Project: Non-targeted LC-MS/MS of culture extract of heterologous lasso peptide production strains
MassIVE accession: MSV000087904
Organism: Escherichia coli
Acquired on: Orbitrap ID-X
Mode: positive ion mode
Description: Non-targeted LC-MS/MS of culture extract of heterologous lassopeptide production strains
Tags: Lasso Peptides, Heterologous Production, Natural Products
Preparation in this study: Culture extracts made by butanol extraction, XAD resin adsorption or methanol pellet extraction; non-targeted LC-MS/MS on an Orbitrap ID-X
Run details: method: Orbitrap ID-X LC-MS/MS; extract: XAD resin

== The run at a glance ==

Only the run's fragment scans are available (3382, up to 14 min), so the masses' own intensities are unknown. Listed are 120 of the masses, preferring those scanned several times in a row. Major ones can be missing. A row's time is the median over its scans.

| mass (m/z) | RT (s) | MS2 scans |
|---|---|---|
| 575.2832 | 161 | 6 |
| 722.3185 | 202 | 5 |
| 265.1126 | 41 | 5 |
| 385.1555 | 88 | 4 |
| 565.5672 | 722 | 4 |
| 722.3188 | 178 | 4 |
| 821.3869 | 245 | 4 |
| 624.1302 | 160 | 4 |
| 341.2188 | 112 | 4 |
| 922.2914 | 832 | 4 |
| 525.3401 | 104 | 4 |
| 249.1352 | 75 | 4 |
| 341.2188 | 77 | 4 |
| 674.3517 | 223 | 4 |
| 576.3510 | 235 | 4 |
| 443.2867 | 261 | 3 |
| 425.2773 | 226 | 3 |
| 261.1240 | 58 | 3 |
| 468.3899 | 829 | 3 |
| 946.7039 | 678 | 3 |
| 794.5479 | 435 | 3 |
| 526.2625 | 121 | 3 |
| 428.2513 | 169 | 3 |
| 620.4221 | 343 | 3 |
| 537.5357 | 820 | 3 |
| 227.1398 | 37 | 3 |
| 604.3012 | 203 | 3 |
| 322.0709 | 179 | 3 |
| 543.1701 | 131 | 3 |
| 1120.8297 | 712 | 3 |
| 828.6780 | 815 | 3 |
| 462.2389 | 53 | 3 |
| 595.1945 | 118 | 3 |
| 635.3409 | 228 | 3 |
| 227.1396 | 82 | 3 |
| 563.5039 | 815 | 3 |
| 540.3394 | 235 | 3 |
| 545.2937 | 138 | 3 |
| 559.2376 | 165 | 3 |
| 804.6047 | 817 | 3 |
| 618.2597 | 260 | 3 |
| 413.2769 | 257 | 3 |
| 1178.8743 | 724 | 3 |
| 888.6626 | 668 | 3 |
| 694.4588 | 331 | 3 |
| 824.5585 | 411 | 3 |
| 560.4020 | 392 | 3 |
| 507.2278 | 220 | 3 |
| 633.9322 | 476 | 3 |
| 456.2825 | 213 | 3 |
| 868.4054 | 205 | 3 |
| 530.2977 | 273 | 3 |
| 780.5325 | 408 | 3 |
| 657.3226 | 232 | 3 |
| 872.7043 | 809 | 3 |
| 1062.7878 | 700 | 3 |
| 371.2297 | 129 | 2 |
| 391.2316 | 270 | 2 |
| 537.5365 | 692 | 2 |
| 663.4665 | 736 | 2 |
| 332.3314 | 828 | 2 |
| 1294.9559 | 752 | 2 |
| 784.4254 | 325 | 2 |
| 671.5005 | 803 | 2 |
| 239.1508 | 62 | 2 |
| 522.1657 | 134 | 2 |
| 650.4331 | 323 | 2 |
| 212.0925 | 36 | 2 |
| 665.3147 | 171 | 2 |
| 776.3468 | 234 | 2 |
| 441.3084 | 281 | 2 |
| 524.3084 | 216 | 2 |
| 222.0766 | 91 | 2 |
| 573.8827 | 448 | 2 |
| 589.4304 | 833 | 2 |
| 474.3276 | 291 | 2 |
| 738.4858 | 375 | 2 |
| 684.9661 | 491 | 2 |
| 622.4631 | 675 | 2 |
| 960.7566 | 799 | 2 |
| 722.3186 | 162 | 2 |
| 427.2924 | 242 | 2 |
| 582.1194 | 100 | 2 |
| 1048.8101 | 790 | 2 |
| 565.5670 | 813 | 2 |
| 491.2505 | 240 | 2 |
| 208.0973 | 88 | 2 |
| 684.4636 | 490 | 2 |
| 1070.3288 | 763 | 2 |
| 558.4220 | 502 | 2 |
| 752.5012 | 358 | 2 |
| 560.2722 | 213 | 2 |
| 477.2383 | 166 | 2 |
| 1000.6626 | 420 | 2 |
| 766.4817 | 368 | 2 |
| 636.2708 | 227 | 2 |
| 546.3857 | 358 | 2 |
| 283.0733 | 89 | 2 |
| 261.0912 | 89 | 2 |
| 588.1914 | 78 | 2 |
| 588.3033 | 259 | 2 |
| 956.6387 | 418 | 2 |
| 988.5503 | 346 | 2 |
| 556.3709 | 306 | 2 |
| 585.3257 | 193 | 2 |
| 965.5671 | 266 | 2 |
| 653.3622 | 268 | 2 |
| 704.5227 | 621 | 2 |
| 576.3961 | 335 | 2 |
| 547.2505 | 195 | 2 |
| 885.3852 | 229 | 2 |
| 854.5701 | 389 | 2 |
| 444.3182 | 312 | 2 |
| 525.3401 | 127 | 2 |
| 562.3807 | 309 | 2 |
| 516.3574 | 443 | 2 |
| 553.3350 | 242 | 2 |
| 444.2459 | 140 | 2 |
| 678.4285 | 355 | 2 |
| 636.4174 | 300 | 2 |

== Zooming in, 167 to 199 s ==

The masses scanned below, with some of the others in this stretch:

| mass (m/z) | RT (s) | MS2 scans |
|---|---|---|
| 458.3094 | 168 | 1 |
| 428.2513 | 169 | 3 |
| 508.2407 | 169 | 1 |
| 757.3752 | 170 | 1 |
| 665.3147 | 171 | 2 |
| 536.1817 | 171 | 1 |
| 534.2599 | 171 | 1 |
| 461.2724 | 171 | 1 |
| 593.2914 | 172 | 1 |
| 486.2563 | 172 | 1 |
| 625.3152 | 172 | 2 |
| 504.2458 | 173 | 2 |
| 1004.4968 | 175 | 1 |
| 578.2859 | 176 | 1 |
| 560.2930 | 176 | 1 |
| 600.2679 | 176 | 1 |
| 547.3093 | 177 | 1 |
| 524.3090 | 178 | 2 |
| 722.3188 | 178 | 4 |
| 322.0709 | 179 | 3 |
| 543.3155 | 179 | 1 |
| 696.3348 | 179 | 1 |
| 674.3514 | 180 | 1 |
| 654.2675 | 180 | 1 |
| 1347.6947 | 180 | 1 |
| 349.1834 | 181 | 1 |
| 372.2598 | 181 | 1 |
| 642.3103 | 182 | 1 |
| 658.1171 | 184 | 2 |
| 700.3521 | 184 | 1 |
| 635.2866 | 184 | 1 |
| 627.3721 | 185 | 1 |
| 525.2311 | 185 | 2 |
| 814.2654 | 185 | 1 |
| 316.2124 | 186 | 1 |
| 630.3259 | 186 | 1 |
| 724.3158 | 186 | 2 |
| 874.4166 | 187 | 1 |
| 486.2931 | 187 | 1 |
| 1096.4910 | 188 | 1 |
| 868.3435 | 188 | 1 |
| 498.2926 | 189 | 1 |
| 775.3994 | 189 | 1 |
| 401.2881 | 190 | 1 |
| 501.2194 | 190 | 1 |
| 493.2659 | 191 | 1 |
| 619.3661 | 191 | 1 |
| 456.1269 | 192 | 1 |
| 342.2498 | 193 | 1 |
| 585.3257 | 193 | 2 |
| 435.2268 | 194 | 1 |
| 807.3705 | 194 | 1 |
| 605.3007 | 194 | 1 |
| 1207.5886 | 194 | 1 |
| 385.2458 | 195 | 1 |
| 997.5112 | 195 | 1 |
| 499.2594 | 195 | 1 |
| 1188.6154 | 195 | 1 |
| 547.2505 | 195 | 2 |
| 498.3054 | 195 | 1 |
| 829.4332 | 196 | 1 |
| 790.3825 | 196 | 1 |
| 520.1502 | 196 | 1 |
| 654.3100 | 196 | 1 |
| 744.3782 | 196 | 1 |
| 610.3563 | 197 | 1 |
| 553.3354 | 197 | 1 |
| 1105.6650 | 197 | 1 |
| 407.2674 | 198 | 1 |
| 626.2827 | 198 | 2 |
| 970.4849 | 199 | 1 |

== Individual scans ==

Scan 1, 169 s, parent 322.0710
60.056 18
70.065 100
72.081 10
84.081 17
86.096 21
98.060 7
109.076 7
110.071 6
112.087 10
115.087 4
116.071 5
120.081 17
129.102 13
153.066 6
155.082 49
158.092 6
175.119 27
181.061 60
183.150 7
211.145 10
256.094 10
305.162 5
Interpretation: Tentative formulas, best first: C10H16N3O7S+ 0.62. The first would be C10H15N3O7S as [M+H]+. Under C10H16N3O7S+: assigned product ions: 256.094 C10H14N3O5+, 181.061 C8H9N2O3+, 158.092 C6H12N3O2+, 155.082 C7H11N2O2+, 153.066 C7H9N2O2+, 129.102 C6H13N2O+, 120.081 C8H10N+, 116.071 C5H10NO2+, 115.087 C5H11N2O+, 112.087 C5H10N3+, 110.071 C5H8N3+, 109.076 C6H9N2+, 98.060 C5H8NO+, 86.096 C5H12N+, 84.081 C5H10N+, 72.081 C4H10N+, 70.065 C4H8N+.

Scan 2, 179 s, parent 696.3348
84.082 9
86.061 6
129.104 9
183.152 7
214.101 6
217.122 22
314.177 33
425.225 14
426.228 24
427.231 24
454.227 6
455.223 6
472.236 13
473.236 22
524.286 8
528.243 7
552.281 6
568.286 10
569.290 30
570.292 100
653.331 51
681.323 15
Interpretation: C32H47N7NaO9+; most likely C32H47N7O9 as [M+Na]+. No structure assigned. This scan alone may not settle the call. Confidence 0.88.
Peaks: 569.290 C23H42N6NaO9+ | 314.177 C8H24N7O6+ | 217.122 C14H17O2+
Possible structures for C32H47N7O9 [M+Na]+ (probability): CC(N)C(=O)NC(C(=O)N1CCCC1C(=O)NC(Cc1ccc(O)cc1)C(=O)N1CCCC1C(=O)NC(CCC(N)=O)C(=O)O)C(C)C 0.35 | CC(=O)NCCCCC(N)C(=O)N1CCCC1C(=O)NC(Cc1ccc(O)cc1)C(=O)N1CCCC1C(=O)NC(CCC(N)=O)C(=O)O (in silico) 0.04 | not listed 0.61

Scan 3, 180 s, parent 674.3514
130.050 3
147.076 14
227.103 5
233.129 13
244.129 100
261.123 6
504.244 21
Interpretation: Comes out with scan 2, and the two masses fit one molecule, C32H47N7O9, as [M+Na]+ there and [M+H]+ here. [M+H]+ of C32H47N7O9; a weak lead is CC(N)C(=O)NC(C(=O)N1CCCC1C(=O)NC(Cc1ccc(O)cc1)C(=O)N1CCCC1C(=O)NC(CCC(N)=O)C(=O)O)C(C)C or something close to it. Confidence 0.52.
Peaks: 504.244 C24H34N5O7+ | 261.123 C14H17N2O3+ | 244.129 C10H18N3O4+ | 233.129 C13H17N2O2+ | 227.103 C10H15N2O4+ | 147.076 C5H11N2O3+

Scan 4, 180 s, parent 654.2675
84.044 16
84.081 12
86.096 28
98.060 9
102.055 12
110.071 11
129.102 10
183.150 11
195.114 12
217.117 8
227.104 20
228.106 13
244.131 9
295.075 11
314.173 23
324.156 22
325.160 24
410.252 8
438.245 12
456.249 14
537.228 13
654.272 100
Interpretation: By mass alone: 110.071 C5H8N3+, 102.055 C4H8NO2+, 98.060 C5H8NO+, 86.096 C5H12N+, 84.081 C5H10N+, 84.044 C4H6NO+. Possible markers: 110.071 (histidine immonium), 86.096 (leucine or isoleucine immonium), 84.081 (lysine or pipecolate immonium).

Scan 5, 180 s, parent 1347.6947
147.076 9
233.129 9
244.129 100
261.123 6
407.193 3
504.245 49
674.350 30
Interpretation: Elutes with scan 3, and the two masses fit one molecule, C32H47N7O9, as [M+H]+ there and [2M+H]+ here. The ion is then C64H95N14O18+.
Peaks: 261.123 C14H17N2O3+ | 244.129 C10H18N3O4+ | 233.129 C13H17N2O2+ | 147.076 C5H11N2O3+

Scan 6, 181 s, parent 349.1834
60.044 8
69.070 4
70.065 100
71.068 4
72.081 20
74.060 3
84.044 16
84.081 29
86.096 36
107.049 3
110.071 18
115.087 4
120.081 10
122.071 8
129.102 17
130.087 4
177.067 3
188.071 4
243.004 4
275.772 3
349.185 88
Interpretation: Tentative formulas, best first: C12H25N6O6+ 0.26. By mass alone: 129.102 C6H13N2O+, 122.071 C6H8N3+, 120.081 C8H10N+, 110.071 C5H8N3+, 86.096 C5H12N+, 84.081 C5H10N+, 84.044 C4H6NO+, 72.081 C4H10N+, 70.065 C4H8N+, 60.044 C2H6NO+. Possible markers: 110.071 (histidine immonium), 86.096 (leucine or isoleucine immonium), 84.081 (lysine or pipecolate immonium).

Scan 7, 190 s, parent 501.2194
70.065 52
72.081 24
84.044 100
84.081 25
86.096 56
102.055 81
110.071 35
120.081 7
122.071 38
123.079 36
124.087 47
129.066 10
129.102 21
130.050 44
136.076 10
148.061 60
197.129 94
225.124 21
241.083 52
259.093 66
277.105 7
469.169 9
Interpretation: C21H33N4O10+; most likely C21H32N4O10 as [M+H]+. No structure assigned. Confidence 0.85.
Peaks: 259.093 C10H15N2O6+ | 241.083 C10H13N2O5+ | 225.124 C11H17N2O3+ | 197.129 C10H17N2O2+ | 148.061 C5H10NO4+ | 136.076 C8H10NO+ | 130.050 C5H8NO3+ | 129.102 C6H13N2O+ | 129.066 C5H9N2O2+ | 124.087 C6H10N3+ | 123.079 C6H9N3+• | 122.071 C6H8N3+ | 120.081 C8H10N+ | 110.071 C5H8N3+ | 102.055 C4H8NO2+ | 86.096 C5H12N+ | 84.081 C5H10N+ | 84.044 C4H6NO+ | 72.081 C4H10N+ | 70.065 C4H8N+
Possible structures for C21H32N4O10 [M+H]+ (probability): CC(C)CC(NC(=O)C1CCC(=O)N1)C(=O)NC(CCC(=O)O)C(=O)NC(CCC(=O)O)C(=O)O (in silico) 0.13 | CCC(C)C(NC(=O)C1CCC(=O)N1)C(=O)NC(CCC(=O)O)C(=O)NC(CCC(=O)O)C(=O)O (in silico) 0.05 | not listed 0.82

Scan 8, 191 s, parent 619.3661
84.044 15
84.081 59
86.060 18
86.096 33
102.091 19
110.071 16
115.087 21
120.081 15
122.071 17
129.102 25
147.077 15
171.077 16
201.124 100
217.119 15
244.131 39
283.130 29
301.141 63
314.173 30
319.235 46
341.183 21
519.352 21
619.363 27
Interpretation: Tentative composition C27H51N6O10+. Confidence 0.57.
Peaks: 619.363 C27H51N6O10+ (precursor) | 301.141 C14H17N6O2+ | 283.130 C14H15N6O+ | 217.119 C9H17N2O4+ | 201.124 C9H17N2O3+ | 171.077 C7H11N2O3+ | 147.077 C5H11N2O3+ | 129.102 C6H13N2O+ | 122.071 C6H8N3+ | 120.081 C8H10N+ | 115.087 C5H11N2O+ | 110.071 C5H8N3+ | 102.091 C5H12NO+ | 86.096 C5H12N+ | 86.060 C4H8NO+ | 84.081 C5H10N+ | 84.044 C4H6NO+

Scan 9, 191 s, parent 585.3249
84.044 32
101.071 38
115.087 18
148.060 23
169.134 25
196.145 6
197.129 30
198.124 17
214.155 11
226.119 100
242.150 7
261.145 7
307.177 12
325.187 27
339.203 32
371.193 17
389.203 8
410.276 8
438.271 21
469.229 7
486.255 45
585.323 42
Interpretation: [M+H]+ of C26H44N6O9; a weak lead is CC(C)CC(NC(=O)C(CCC(N)=O)NC(=O)C1CCCN1C(=O)C(N)C(C)C)C(=O)NC(CCC(=O)O)C(=O)O or something close to it. Confidence 0.52. Likely class: Polypeptides.
Peaks: 585.323 C26H45N6O9+ (precursor) | 486.255 C21H36N5O8+ | 469.229 C21H33N4O8+ | 389.203 C16H29N4O7+ | 371.193 C16H27N4O6+ | 307.177 C15H23N4O3+ | 242.150 C11H20N3O3+ | 226.119 C10H16N3O3+ | 214.155 C10H20N3O2+ | 198.124 C9H16N3O2+ | 197.129 C10H17N2O2+ | 196.145 C10H18N3O+ | 169.134 C9H17N2O+ | 148.060 C5H10NO4+ | 115.087 C5H11N2O+ | 101.071 C4H9N2O+ | 84.044 C4H6NO+
Possible structures for C26H44N6O9 [M+H]+ (probability): CC(C)CC(NC(=O)C(CCC(N)=O)NC(=O)C1CCCN1C(=O)C(N)C(C)C)C(=O)NC(CCC(=O)O)C(=O)O 0.22 | CCC(C)C(NC(=O)C(CCC(N)=O)NC(=O)C1CCCN1C(=O)C(N)C(C)C)C(=O)NC(CCC(=O)O)C(=O)O (in silico) 0.04 | not listed 0.74

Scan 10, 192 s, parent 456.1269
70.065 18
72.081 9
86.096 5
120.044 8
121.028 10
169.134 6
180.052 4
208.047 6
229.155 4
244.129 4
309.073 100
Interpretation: [M+H]+ of C19H17N7O7; a weak lead is Nc1nc2nc(C(=O)Nc3ccc(C(=O)NC(CCC(=O)O)C(=O)O)cc3)cnc2c(=O)[nH]1 or something close to it. Confidence 0.50.
Peaks: 309.073 C14H9N6O3+ | 208.047 C7H6N5O3+ | 180.052 C6H6N5O2+ | 121.028 C7H5O2+ | 120.044 C7H6NO+ | 72.081 C4H10N+ | 70.065 C4H8N+
Possible structures for C19H17N7O7 [M+H]+ (probability): Nc1nc2nc(C(=O)Nc3ccc(C(=O)NC(CCC(=O)O)C(=O)O)cc3)cnc2c(=O)[nH]1 0.31 | Nc1nc2ncc(C(=O)Nc3ccc(C(=O)NC(CCC(=O)O)C(=O)O)cc3)nc2c(=O)[nH]1 0.21 | not listed 0.48

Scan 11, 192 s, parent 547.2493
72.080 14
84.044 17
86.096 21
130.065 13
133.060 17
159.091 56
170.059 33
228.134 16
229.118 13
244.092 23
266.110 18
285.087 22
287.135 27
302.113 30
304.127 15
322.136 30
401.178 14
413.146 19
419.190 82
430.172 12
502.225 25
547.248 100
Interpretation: Tentative formulas, best first: C28H39N2O7S+ 0.11. Mass differences fit CH3NO to 502.225. By mass alone: 159.091 C10H11N2+, 130.065 C9H8N+, 86.096 C5H12N+, 84.044 C4H6NO+, 72.080 C4H10N+. Possible markers: 159.091 (tryptophan immonium), 130.065 (indole methylene), 86.096 (leucine or isoleucine immonium).

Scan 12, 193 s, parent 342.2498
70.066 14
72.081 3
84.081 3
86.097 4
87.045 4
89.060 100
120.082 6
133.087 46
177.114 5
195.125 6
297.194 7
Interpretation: C15H36NO7+; most likely C15H32O7 as [M+NH4]+. No structure assigned. This scan alone may not settle the call. Confidence 0.73.
Peaks: 89.060 C4H9O2+
Possible structures for C15H32O7 [M+NH4]+ (probability): CC(C)OCCOCCOCCOCCOCCOCCO 0.10 | CCCOCCOCCOCCOCCOCCOCCO 0.03 | not listed 0.87

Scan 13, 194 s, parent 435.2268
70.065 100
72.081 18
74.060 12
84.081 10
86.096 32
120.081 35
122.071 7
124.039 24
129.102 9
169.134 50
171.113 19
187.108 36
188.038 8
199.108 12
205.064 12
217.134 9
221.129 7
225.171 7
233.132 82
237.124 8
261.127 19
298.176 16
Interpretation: Tentative composition C18H35N4O6S+. Another ion of the same compound would help confirm this. Confidence 0.65.
Peaks: 298.176 C14H24N3O4+ | 261.127 C11H21N2O3S+ | 237.124 C12H17N2O3+ | 225.171 C11H21N4O+ | 221.129 C12H17N2O2+ | 217.134 C13H17N2O+ | 199.108 C9H15N2O3+ | 188.038 C7H10NO3S+ | 187.108 C8H15N2O3+ | 171.113 C8H15N2O2+ | 169.134 C9H17N2O+ | 129.102 C6H13N2O+ | 124.039 C6H6NO2+ | 122.071 C6H8N3+ | 120.081 C8H10N+ | 86.096 C5H12N+ | 84.081 C5H10N+ | 74.060 C3H8NO+ | 72.081 C4H10N+ | 70.065 C4H8N+

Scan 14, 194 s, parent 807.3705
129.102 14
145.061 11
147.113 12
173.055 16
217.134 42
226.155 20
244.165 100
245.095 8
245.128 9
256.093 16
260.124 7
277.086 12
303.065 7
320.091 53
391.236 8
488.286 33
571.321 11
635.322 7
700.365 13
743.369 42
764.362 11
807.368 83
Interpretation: Mass differences fit HNCO to 764.362. By mass alone: 173.055 C6H9N2O4+, 147.113 C6H15N2O2+, 145.061 C5H9N2O3+.

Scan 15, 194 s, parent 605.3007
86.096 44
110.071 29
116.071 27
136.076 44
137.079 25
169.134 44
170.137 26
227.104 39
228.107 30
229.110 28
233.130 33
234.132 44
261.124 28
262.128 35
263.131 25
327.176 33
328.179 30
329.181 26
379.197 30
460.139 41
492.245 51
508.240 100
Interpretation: [M+H]+ of C29H41N5O9; a weak lead is beta-casochemotide-1, CC(C)C(NC(=O)C1CCCN1C(=O)C(N)Cc1ccc(O)cc1)C(=O)NC(CCC(=O)O)C(=O)N1CCCC1C(=O)O or something close to it. The selected precursor is its M+1 isotope peak. Confidence 0.63.

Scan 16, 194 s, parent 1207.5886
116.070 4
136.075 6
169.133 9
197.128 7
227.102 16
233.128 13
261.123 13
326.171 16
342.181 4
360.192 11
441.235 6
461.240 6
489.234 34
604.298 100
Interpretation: Composition C58H83N10O18+; not identified further. Confidence 0.96.
Peaks: 360.192 C19H26N3O4+ | 261.123 C14H17N2O3+ | 233.128 C13H17N2O2+ | 227.102 C10H15N2O4+ | 197.128 C10H17N2O2+ | 169.133 C9H17N2O+ | 136.075 C8H10NO+

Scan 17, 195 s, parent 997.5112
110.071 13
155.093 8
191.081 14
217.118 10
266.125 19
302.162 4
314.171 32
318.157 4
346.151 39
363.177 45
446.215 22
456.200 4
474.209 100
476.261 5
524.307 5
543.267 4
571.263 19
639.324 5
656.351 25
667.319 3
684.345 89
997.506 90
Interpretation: C46H69N12O13+; most likely C46H68N12O13 as [M+H]+. No structure assigned. Confidence 0.72.
Peaks: 997.506 C46H69N12O13+ (precursor) | 318.157 C15H20N5O3+ | 302.162 C15H20N5O2+ | 266.125 C11H16N5O3+ | 217.118 C9H17N2O4+ | 191.081 C10H11N2O2+ | 155.093 C6H11N4O+ | 110.071 C5H8N3+
Possible structures for C46H68N12O13 [M+H]+ (probability): CC(C)CC(NC(=O)C1CCCN1C(=O)C(CCC(N)=O)NC(=O)C(Cc1cnc[nH]1)NC(=O)C1CCCN1C(=O)C1CCC(=O)N1)C(=O)N1CCCC1C(=O)N1CCCC1C(=O)NC(C(=O)O)C(C)O (in silico) 0.08 | CCC(C)C(NC(=O)C1CCCN1C(=O)C(CCC(N)=O)NC(=O)C(Cc1cnc[nH]1)NC(=O)C1CCCN1C(=O)C1CCC(=O)N1)C(=O)N1CCCC1C(=O)N1CCCC1C(=O)NC(C(=O)O)C(C)O (in silico) 0.03 | not listed 0.89

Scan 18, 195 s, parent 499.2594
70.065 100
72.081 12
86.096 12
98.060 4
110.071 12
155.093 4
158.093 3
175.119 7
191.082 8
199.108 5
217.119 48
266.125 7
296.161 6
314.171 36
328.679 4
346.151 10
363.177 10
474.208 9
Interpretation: By mass alone: 110.071 C5H8N3+, 86.096 C5H12N+, 72.081 C4H10N+, 70.065 C4H8N+. Possible markers: 70.065 (proline immonium).

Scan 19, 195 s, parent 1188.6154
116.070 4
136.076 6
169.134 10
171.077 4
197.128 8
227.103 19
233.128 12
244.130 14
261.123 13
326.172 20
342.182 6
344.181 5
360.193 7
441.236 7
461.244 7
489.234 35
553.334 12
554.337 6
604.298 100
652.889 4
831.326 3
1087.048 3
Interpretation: By mass alone: 169.134 C9H17N2O+, 136.076 C8H10NO+.

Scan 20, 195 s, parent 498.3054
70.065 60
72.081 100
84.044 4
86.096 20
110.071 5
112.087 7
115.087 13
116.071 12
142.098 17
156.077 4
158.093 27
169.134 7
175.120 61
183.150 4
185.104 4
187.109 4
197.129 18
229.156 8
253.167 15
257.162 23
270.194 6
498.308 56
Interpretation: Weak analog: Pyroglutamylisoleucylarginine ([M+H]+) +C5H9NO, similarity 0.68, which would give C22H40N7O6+. By mass alone: 169.134 C9H17N2O+, 116.071 C5H10NO2+, 115.087 C5H11N2O+, 112.087 C5H10N3+, 110.071 C5H8N3+, 86.096 C5H12N+, 72.081 C4H10N+, 70.065 C4H8N+. Possible markers: 86.096 (leucine or isoleucine immonium), 70.065 (proline immonium).

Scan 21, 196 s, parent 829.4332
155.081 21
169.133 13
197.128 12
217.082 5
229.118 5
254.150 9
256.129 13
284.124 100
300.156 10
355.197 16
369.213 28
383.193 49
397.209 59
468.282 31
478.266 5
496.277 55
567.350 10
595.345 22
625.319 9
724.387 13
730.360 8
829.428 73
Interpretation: Tentative composition C36H61N8O14+. Confidence 0.64.
Peaks: 829.428 C36H61N8O14+ (precursor) | 730.360 C31H52N7O13+ | 724.387 C33H54N7O11+ | 256.129 C11H18N3O4+ | 254.150 C12H20N3O3+ | 229.118 C10H17N2O4+ | 217.082 C8H13N2O5+ | 197.128 C10H17N2O2+ | 169.133 C9H17N2O+ | 155.081 C7H11N2O2+

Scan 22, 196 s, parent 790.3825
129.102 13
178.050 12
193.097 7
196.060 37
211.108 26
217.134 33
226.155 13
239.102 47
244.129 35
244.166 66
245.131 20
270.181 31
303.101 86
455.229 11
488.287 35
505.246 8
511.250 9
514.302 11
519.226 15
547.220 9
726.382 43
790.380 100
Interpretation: Tentative composition C37H56N7O10S+. Confidence 0.59.
Peaks: 790.380 C37H56N7O10S+ (precursor) | 726.382 C36H52N7O9+ | 270.181 C13H24N3O3+ | 245.131 C11H21N2O2S+ | 244.166 C11H22N3O3+ | 244.129 C10H18N3O4+ | 239.102 C11H15N2O4+ | 226.155 C11H20N3O2+ | 217.134 C13H17N2O+ | 211.108 C10H15N2O3+ | 196.060 C9H10NO4+ | 193.097 C10H13N2O2+ | 178.050 C9H8NO3+ | 129.102 C6H13N2O+

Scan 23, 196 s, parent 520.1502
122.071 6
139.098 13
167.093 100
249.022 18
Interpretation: Tentative formulas, best first: C22H26N5O8S+ 0.11. By mass alone: 167.093 C7H11N4O+, 139.098 C6H11N4+, 122.071 C6H8N3+.

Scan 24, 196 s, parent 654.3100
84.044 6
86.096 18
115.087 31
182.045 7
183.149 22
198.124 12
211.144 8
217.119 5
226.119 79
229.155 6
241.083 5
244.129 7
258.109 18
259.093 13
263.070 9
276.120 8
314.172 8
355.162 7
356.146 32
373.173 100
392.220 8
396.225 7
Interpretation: C28H44N7O11+; most likely C28H43N7O11 as [M+H]+. No structure assigned. Confidence 0.83. Likely class: Polypeptides.
Peaks: 396.225 C18H30N5O5+ | 373.173 C15H25N4O7+ | 355.162 C15H23N4O6+ | 263.070 C17H11O3+ | 258.109 C10H16N3O5+ | 244.129 C10H18N3O4+ | 241.083 C11H9N6O+ | 229.155 C11H21N2O3+ | 226.119 C10H16N3O3+ | 211.144 C11H19N2O2+ | 198.124 C9H16N3O2+ | 183.149 C10H19N2O+ | 182.045 C8H8NO4+ | 115.087 C5H11N2O+ | 86.096 C5H12N+ | 84.044 C4H6NO+

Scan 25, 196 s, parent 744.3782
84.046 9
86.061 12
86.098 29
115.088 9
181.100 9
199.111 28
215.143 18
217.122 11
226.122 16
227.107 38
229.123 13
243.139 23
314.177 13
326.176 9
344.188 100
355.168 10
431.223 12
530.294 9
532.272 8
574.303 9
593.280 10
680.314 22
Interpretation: Tentative composition C32H54N7O13+. Confidence 0.56.
Peaks: 680.314 C31H46N5O12+ | 431.223 C16H35N2O11+ | 326.176 C20H24NO3+ | 314.177 C8H24N7O6+ | 243.139 C16H19O2+ | 229.123 C15H17O2+ | 227.107 C15H15O2+ | 226.122 C15H16NO+ | 217.122 C14H17O2+ | 215.143 C15H19O+ | 199.111 C14H15O+ | 181.100 C14H13+

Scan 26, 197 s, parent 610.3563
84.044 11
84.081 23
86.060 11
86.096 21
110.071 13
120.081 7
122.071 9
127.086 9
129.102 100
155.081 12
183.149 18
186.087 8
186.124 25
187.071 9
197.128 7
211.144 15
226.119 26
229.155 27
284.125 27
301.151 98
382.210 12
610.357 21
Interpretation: C28H48N7O8+; most likely C28H47N7O8 as [M+H]+. No structure assigned. This scan alone may not settle the call. Confidence 0.72.
Peaks: 610.357 C28H48N7O8+ (precursor) | 301.151 C12H21N4O5+ | 229.155 C11H21N2O3+ | 226.119 C10H16N3O3+ | 211.144 C11H19N2O2+ | 197.128 C10H17N2O2+ | 187.071 C7H11N2O4+ | 186.124 C8H16N3O2+ | 186.087 C7H12N3O3+ | 183.149 C10H19N2O+ | 155.081 C7H11N2O2+ | 129.102 C6H13N2O+ | 127.086 C6H11N2O+ | 122.071 C6H8N3+ | 120.081 C8H10N+ | 110.071 C5H8N3+ | 86.096 C5H12N+ | 86.060 C4H8NO+ | 84.081 C5H10N+ | 84.044 C4H6NO+

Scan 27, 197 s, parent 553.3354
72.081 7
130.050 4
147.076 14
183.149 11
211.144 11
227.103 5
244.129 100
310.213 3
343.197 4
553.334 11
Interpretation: [M+H]+ of C26H44N6O7; a weak lead is CC(C)CC(N)C(=O)N1CCCC1C(=O)NC(C(=O)N1CCCC1C(=O)NC(CCC(N)=O)C(=O)O)C(C)C or something close to it. Confidence 0.52.
Peaks: 553.334 C26H45N6O7+ (precursor) | 343.197 C15H27N4O5+ | 244.129 C10H18N3O4+ | 227.103 C10H15N2O4+ | 211.144 C11H19N2O2+ | 183.149 C10H19N2O+ | 147.076 C5H11N2O3+ | 72.081 C4H10N+
Possible structures for C26H44N6O7 [M+H]+ (probability): CC(C)CC(N)C(=O)N1CCCC1C(=O)NC(C(=O)N1CCCC1C(=O)NC(CCC(N)=O)C(=O)O)C(C)C 0.43 | not listed 0.57

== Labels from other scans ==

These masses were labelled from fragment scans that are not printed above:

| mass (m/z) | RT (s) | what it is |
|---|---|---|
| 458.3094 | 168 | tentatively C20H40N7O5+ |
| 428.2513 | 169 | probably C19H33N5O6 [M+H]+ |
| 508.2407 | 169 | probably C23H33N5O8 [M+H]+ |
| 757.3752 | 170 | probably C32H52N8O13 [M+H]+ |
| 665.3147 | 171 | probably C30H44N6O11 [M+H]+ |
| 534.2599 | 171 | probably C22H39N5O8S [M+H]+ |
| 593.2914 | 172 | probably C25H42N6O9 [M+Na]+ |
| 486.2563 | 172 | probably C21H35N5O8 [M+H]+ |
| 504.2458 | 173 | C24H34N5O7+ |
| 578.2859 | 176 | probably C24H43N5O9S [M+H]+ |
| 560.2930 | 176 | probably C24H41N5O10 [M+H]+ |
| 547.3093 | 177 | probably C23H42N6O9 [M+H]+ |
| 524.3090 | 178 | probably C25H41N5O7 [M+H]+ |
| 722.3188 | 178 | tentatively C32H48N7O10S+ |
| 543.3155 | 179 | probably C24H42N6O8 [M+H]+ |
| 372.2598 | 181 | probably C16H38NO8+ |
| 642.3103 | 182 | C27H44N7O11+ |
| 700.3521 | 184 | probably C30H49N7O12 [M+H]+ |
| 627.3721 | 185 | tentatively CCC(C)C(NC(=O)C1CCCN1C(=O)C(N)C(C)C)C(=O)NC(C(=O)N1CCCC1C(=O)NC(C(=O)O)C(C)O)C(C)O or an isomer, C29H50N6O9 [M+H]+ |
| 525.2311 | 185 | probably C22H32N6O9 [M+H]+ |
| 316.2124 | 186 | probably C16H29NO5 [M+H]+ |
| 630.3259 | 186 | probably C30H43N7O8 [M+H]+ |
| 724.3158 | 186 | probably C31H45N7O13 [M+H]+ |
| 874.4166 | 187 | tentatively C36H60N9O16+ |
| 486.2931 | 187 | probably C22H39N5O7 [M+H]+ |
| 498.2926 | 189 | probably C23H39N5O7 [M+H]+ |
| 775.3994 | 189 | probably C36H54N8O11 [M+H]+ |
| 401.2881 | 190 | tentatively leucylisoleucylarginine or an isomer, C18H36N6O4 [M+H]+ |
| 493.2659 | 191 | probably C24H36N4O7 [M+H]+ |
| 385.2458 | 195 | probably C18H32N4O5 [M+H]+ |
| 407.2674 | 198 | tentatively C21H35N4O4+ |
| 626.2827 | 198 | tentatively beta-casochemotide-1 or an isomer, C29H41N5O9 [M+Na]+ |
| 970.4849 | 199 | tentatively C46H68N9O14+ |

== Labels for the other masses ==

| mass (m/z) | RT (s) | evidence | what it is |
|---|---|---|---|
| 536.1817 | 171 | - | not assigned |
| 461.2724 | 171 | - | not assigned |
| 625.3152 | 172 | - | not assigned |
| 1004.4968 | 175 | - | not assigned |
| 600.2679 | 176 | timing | probably [M+Na]+ of the molecule that gives 578.2859 (C24H43N5O9S) |
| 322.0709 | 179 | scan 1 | not assigned |
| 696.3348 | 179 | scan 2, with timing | probably [M+Na]+ of the molecule that gives 674.3514 (C32H47N7O9) |
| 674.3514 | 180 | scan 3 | tentatively CC(N)C(=O)NC(C(=O)N1CCCC1C(=O)NC(Cc1ccc(O)cc1)C(=O)N1CCCC1C(=O)NC(CCC(N)=O)C(=O)O)C(C)C or an isomer, C32H47N7O9 [M+H]+ |
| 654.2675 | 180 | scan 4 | not assigned |
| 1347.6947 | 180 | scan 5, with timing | probably [2M+H]+ of the molecule that gives 674.3514 (C32H47N7O9) |
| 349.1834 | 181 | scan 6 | not assigned |
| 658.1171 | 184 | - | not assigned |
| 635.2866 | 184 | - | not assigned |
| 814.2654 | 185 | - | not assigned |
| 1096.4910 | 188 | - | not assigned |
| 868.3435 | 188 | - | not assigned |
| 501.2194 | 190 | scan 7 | probably C21H32N4O10 [M+H]+ |
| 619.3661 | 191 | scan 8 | tentatively C27H51N6O10+ |
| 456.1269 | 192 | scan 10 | tentatively Nc1nc2nc(C(=O)Nc3ccc(C(=O)NC(CCC(=O)O)C(=O)O)cc3)cnc2c(=O)[nH]1 or an isomer, C19H17N7O7 [M+H]+ |
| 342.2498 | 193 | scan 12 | probably C15H32O7 [M+NH4]+ |
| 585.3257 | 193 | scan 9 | tentatively CC(C)CC(NC(=O)C(CCC(N)=O)NC(=O)C1CCCN1C(=O)C(N)C(C)C)C(=O)NC(CCC(=O)O)C(=O)O or an isomer, C26H44N6O9 [M+H]+ |
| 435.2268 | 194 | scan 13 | tentatively C18H35N4O6S+ |
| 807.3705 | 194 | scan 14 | not assigned |
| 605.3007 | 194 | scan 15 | perhaps an isotope peak of C29H42N5O9+ |
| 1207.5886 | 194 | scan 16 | C58H83N10O18+ |
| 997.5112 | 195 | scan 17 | probably C46H68N12O13 [M+H]+ |
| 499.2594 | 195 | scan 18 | not assigned |
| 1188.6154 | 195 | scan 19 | not assigned |
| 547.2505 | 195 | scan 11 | not assigned |
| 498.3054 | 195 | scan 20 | not assigned |
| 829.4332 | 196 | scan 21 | tentatively C36H61N8O14+ |
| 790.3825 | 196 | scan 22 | tentatively C37H56N7O10S+ |
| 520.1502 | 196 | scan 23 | not assigned |
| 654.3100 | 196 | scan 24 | probably C28H43N7O11 [M+H]+ |
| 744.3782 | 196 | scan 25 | tentatively C32H54N7O13+ |
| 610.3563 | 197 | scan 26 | probably C28H47N7O8 [M+H]+ |
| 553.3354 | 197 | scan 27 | tentatively CC(C)CC(N)C(=O)N1CCCC1C(=O)NC(C(=O)N1CCCC1C(=O)NC(CCC(N)=O)C(=O)O)C(C)C or an isomer, C26H44N6O7 [M+H]+ |
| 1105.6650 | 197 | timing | probably [2M+H]+ of the molecule that gives 553.3354 (C26H44N6O7) |

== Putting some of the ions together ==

- At 176 s, 2 masses probably come from one molecule, C24H43N5O9S: 578.2859 [M+H]+ and 600.2679 [M+Na]+.
- At 180 s, 3 masses probably come from one molecule, tentatively CC(N)C(=O)NC(C(=O)N1CCCC1C(=O)NC(Cc1ccc(O)cc1)C(=O)N1CCCC1C(=O)NC(CCC(N)=O)C(=O)O)C(C)C or an isomer (C32H47N7O9): 674.3514 [M+H]+, 696.3348 [M+Na]+ and 1347.6947 [2M+H]+.
- At 197 s, 2 masses probably come from one molecule, tentatively CC(C)CC(N)C(=O)N1CCCC1C(=O)NC(C(=O)N1CCCC1C(=O)NC(CCC(N)=O)C(=O)O)C(C)C or an isomer (C26H44N6O7): 553.3354 [M+H]+ and 1105.6650 [2M+H]+.